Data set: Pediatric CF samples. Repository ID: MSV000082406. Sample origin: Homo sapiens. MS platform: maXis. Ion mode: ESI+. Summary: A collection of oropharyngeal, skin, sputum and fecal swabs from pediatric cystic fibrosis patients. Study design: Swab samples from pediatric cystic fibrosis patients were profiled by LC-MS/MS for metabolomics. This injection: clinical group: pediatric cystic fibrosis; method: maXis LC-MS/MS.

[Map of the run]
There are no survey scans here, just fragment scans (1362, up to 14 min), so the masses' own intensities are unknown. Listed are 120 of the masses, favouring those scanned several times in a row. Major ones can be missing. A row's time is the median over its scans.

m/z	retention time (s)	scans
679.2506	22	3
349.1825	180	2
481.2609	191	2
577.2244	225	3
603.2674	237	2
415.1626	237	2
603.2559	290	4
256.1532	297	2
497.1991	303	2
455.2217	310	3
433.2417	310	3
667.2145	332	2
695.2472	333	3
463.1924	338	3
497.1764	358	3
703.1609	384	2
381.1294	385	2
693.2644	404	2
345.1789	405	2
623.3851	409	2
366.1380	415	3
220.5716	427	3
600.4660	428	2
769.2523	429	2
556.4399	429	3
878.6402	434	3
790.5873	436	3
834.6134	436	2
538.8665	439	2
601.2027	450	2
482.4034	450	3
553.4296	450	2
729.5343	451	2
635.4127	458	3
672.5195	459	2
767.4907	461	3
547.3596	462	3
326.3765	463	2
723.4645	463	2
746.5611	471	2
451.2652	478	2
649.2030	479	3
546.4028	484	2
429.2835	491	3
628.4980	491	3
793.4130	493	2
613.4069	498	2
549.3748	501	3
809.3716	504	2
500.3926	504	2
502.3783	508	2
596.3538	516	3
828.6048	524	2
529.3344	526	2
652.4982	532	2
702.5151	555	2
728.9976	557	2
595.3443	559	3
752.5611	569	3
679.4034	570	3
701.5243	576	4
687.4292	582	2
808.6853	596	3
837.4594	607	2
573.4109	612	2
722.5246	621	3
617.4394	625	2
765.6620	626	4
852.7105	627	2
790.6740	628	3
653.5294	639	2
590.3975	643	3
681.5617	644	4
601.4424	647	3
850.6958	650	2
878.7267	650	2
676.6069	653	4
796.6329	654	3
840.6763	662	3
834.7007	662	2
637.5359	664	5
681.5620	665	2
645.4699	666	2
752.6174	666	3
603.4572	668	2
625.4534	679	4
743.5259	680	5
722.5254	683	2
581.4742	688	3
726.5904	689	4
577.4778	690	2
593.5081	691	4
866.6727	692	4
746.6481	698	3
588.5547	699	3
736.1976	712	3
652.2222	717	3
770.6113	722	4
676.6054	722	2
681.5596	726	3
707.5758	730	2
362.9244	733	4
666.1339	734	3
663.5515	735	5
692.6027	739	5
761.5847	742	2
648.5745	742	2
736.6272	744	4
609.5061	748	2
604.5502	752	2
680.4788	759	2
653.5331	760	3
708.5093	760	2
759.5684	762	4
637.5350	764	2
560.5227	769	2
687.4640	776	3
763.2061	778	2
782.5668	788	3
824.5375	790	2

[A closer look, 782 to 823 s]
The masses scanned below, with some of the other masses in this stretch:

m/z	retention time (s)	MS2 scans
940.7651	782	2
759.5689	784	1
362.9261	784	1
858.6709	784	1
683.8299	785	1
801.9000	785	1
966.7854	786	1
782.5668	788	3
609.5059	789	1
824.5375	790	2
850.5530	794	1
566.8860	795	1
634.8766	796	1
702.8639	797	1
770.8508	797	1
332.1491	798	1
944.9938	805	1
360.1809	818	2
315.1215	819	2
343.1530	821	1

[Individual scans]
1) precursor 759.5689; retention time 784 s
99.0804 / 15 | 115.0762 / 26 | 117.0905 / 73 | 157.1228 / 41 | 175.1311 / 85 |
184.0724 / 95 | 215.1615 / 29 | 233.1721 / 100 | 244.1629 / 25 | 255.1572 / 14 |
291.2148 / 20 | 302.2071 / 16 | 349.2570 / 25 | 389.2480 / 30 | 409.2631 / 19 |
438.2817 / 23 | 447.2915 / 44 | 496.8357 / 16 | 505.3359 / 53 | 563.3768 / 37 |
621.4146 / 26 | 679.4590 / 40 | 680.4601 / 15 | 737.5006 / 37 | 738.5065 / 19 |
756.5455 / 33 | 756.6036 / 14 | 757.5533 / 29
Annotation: Ion formula probably C42H81NO8P+. What was isolated is the M+1 isotope of that ion.

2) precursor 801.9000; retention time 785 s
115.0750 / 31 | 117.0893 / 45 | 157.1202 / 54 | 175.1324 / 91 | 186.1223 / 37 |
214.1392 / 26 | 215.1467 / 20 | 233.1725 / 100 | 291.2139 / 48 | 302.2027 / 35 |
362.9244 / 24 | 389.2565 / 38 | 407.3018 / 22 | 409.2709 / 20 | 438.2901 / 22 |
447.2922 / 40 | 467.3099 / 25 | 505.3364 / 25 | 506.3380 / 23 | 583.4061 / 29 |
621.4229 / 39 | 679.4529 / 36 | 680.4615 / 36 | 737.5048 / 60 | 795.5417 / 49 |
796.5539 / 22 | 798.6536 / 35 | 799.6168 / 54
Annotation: Small ions: 115.0750 C6H11O2+.

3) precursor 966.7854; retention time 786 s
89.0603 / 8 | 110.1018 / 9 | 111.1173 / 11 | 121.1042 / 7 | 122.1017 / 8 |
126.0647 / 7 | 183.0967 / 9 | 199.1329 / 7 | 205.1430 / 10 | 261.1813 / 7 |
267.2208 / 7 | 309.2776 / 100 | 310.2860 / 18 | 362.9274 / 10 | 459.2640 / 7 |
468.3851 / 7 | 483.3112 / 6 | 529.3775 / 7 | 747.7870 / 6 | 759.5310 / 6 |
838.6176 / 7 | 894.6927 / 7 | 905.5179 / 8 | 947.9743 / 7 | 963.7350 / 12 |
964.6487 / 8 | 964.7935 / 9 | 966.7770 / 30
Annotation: A weak lead: PA 54:4, C57H105O8P, [M+NH4]+. Estimated probability 0.57.
Fragment ions:
- 111.1173 C8H15+
- 199.1329 C11H19O3+
- 205.1430 C10H21O4+
- 309.2776 C20H37O2+
- 459.2640 C27H40O4P+
- 894.6927 C52H97NO8P+ loss of C5H12
- 966.7770 precursor

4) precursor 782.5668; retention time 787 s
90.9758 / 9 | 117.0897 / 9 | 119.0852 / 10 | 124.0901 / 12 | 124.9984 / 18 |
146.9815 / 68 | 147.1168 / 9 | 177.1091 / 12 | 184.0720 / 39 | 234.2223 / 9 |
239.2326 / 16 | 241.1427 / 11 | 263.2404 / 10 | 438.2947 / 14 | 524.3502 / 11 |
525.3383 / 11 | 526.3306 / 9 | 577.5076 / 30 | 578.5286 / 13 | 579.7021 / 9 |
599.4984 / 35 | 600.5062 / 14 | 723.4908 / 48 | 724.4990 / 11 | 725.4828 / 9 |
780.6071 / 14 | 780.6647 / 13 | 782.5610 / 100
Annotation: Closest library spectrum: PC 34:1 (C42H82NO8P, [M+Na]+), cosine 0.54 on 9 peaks; too weak to name it. Mass differences fit C3H9N to 723.4908. Small ions: 147.1168 C11H15+, 119.0852 C9H11+.

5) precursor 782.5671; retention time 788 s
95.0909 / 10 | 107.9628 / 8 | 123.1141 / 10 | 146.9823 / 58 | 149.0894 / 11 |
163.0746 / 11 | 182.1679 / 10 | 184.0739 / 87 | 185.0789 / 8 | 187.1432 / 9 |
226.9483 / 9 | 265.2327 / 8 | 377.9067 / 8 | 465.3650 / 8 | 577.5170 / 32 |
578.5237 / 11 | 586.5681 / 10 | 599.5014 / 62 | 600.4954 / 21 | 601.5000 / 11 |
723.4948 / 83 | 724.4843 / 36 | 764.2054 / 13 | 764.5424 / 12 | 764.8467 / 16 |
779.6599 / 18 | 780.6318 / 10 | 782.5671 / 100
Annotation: Ion formula probably C44H81NO8P+.

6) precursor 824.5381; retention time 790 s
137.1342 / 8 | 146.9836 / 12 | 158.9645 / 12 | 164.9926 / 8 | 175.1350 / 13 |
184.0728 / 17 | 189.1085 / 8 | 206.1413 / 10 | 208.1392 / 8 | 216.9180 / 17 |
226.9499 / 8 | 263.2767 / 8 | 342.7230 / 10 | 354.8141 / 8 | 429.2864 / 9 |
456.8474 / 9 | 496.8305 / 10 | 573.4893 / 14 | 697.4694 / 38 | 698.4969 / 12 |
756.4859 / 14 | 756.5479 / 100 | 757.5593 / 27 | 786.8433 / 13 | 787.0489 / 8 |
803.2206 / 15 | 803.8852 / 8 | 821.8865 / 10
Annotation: Ion formula probably C43H80NNaO10P+. This ion alone may not settle the call. Estimated probability 0.87.
Fragment ions:
- 146.9836 C4H4O4P+
- 164.9926 C2H7NaO5P+
- 175.1350 C12H17N+•
- 757.5593 C42H80NO8P+•

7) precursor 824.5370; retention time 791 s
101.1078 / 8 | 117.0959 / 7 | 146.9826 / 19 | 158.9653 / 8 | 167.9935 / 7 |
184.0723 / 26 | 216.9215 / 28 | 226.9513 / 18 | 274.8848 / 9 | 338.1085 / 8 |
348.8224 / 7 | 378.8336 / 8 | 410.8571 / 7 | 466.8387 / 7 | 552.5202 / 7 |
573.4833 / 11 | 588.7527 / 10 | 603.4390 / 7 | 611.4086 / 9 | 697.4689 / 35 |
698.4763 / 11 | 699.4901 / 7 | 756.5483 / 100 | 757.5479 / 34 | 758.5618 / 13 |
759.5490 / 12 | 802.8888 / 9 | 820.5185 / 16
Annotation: Ion formula probably C43H80NNaO10P+. This ion alone may not settle the call.

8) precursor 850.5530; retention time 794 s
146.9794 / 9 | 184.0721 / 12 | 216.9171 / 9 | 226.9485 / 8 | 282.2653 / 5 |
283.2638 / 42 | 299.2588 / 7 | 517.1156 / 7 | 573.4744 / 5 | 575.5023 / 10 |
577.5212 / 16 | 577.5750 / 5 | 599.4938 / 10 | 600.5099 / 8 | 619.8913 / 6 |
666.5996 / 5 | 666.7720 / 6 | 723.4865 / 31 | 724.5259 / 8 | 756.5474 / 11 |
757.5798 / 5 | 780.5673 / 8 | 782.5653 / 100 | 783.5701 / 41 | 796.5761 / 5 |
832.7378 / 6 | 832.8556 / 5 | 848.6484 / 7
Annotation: Ion formula probably C45H82NNaO10P+. This ion alone may not settle the call. Estimated probability 0.65.
Fragment ions:
- 283.2638 C18H35O2+
- 299.2588 C18H35O3+
- 577.5212 C40H67NO+•

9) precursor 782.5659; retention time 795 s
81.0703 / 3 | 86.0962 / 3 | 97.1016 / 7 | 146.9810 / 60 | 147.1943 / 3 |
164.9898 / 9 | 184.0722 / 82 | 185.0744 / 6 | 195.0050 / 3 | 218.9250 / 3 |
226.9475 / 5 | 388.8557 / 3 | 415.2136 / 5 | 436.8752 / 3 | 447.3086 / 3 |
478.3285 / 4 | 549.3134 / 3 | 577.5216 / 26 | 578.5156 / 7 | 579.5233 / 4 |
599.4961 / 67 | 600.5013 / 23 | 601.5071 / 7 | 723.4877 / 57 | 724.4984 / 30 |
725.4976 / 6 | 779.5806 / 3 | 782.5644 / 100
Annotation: Ion formula C42H82NNaO8P+; adduct and structure open. Estimated probability 1.00. Class: Glycerophospholipids.
Fragment ions:
- 97.1016 C7H13+
- 146.9810 C2H5NaO4P+
- 447.3086 C25H44NaO5+
- 478.3285 C24H49NO6P+
- 577.5216 C40H67NO+•
- 723.4877 C39H73NaO8P+ loss of C3H9N
- 782.5644 precursor

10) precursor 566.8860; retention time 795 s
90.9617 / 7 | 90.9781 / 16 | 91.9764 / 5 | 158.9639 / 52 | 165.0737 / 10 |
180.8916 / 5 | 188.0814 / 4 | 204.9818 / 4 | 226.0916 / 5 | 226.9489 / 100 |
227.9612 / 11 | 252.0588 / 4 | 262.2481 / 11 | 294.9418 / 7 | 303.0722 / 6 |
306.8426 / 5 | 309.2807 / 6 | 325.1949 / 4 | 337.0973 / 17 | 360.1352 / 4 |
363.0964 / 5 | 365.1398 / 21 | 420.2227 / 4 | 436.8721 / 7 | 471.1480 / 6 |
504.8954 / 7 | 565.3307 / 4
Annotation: Reads as salt cluster ion. A better scan would help confirm this. Estimated probability 0.78.

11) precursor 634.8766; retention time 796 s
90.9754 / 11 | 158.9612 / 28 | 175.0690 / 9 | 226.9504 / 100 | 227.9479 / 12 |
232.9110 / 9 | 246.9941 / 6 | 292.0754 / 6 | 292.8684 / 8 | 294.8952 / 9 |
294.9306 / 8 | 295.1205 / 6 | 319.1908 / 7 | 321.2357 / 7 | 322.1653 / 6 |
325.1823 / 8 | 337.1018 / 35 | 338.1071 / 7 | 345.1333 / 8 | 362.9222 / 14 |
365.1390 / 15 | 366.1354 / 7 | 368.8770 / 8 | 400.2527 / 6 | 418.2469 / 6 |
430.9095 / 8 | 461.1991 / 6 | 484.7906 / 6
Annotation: Reads as salt cluster ion. A better scan would help confirm this. Estimated probability 0.78.

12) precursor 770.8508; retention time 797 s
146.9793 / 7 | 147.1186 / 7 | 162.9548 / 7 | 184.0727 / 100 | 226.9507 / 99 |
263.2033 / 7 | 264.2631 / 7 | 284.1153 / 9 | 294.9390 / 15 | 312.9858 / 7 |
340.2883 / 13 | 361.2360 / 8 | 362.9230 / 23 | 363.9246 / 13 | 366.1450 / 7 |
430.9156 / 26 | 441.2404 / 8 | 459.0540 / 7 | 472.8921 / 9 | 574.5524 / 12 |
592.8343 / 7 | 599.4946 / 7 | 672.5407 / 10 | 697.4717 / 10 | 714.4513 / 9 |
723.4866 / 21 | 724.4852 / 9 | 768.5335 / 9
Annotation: Reads as salt cluster ion. A better scan would help confirm this. Estimated probability 0.88.

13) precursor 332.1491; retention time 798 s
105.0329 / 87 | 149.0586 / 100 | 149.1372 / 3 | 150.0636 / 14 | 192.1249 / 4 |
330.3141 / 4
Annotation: [M+NH4]+ of C18H18O5, probably Diethylene glycol dibenzoate, O=C(OCCOCCOC(=O)c1ccccc1)c1ccccc1. Estimated probability 0.84. Class: Benzene and substituted derivatives. A better scan would help confirm this.
Candidates for C18H18O5 [M+NH4]+, with the chance of each:
- Diethylene glycol dibenzoate, O=C(OCCOCCOC(=O)c1ccccc1)c1ccccc1 0.84
- not listed 0.16
Fragment ions:
- 105.0329 C7H5O+ benzoyl
- 149.0586 C9H9O2+ loss of C9H13NO3

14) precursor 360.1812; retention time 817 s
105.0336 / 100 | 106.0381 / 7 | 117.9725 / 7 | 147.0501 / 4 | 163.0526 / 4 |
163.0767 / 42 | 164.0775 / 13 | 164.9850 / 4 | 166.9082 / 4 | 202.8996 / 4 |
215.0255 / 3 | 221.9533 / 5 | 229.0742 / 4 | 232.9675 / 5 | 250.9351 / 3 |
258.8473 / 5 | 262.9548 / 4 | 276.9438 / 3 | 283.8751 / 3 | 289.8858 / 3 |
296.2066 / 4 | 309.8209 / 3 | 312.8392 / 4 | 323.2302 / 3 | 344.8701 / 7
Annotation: Ion formula probably C20H26NO5+. A better scan would help confirm this. Estimated probability 0.87.
Fragment ions:
- 105.0336 C7H5O+

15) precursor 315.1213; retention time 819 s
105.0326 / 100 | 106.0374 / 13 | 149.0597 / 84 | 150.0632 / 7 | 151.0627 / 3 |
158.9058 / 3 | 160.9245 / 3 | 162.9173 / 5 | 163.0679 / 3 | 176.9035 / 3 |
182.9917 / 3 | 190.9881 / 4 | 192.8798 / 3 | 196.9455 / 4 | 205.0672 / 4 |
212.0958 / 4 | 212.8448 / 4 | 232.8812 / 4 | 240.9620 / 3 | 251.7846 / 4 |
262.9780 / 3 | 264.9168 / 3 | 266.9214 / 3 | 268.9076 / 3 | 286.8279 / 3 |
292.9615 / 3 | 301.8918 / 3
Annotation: [M+H]+ of C18H18O5; probably Diethylene glycol dibenzoate, O=C(OCCOCCOC(=O)c1ccccc1)c1ccccc1 or a near isomer. Estimated probability 0.81. Class: Benzene and substituted derivatives.
Candidates for C18H18O5 [M+H]+, with the chance of each:
- Diethylene glycol dibenzoate, O=C(OCCOCCOC(=O)c1ccccc1)c1ccccc1 0.35
- not listed 0.65
Fragment ions:
- 105.0326 C7H5O+
- 149.0597 C9H9O2+ loss of C9H10O3

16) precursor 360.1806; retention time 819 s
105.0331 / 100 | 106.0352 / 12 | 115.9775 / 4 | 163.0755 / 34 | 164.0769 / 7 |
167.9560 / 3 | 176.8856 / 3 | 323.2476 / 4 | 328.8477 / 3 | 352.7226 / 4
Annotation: Ion formula probably C20H26NO5+. A better scan would help confirm this. Estimated probability 0.89.
Fragment ions:
- 105.0331 C7H5O+
- 163.0755 C10H11O2+ loss of C10H15NO3

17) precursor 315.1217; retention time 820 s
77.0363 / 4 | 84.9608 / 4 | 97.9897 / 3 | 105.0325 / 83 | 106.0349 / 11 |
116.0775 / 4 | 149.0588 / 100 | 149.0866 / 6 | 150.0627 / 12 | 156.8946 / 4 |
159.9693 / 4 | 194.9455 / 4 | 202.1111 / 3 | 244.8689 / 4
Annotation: Tentatively Diethylene glycol dibenzoate, O=C(OCCOCCOC(=O)c1ccccc1)c1ccccc1 (C18H18O5, [M+H]+). Estimated probability 0.68. Class: Benzene and substituted derivatives. A better scan would help confirm this.
Candidates for C18H18O5 [M+H]+, with the chance of each:
- Diethylene glycol dibenzoate, O=C(OCCOCCOC(=O)c1ccccc1)c1ccccc1 0.68
- not listed 0.32
Fragment ions:
- 105.0325 C7H5O+
- 149.0588 C9H9O2+ loss of C9H10O3

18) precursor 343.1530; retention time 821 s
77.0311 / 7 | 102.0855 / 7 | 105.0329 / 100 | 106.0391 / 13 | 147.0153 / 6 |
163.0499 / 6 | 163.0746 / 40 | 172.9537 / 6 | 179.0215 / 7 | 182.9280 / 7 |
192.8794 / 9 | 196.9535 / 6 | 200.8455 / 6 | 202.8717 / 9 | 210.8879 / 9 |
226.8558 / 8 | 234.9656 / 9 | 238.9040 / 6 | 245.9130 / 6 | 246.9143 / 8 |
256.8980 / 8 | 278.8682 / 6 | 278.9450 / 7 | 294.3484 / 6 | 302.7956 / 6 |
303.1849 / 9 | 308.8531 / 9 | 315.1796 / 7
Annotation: [M+H]+ of C20H22O5; probably Di(propylene glycol) dibenzoate, CC(COCC(C)OC(=O)c1ccccc1)OC(=O)c1ccccc1 or a near isomer. Estimated probability 0.74. Class: Benzene and substituted derivatives.
Candidates for C20H22O5 [M+H]+, with the chance of each:
- Di(propylene glycol) dibenzoate, CC(COCC(C)OC(=O)c1ccccc1)OC(=O)c1ccccc1 0.43
- 3-(2-benzoyloxypropoxy)propyl benzoate, CC(COCCCOC(=O)c1ccccc1)OC(=O)c1ccccc1 0.09
- 2-(2-benzoyloxypropoxy)propyl benzoate, CC(COC(=O)c1ccccc1)OCC(C)OC(=O)c1ccccc1 0.07
- not listed 0.41
Fragment ions:
- 105.0329 C7H5O+
- 163.0746 C10H11O2+ loss of C10H12O3

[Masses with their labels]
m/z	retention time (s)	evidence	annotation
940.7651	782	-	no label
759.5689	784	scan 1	perhaps an isotope peak of C42H81NO8P+
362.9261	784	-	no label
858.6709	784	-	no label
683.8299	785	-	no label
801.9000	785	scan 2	no label
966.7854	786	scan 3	tentatively PA 54:4, C57H105O8P [M+NH4]+
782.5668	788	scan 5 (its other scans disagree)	tentatively C44H81NO8P+
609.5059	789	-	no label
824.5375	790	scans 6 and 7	tentatively C43H80NNaO10P+
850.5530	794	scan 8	tentatively C45H82NNaO10P+
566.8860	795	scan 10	probably a salt cluster ion
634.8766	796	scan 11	probably a salt cluster ion
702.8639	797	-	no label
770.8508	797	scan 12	probably a salt cluster ion
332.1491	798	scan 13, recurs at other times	likely Diethylene glycol dibenzoate, C18H18O5 [M+NH4]+, usually a lab contaminant (perhaps background, or a peak's tail)
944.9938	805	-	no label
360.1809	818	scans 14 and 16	tentatively C20H26NO5+
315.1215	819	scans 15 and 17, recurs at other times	likely Diethylene glycol dibenzoate or an isomer, C18H18O5 [M+H]+, usually a lab contaminant (perhaps background, or a peak's tail)
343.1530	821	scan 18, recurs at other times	likely Di(propylene glycol) dibenzoate or an isomer, C20H22O5 [M+H]+, usually a lab contaminant (perhaps background, or a peak's tail)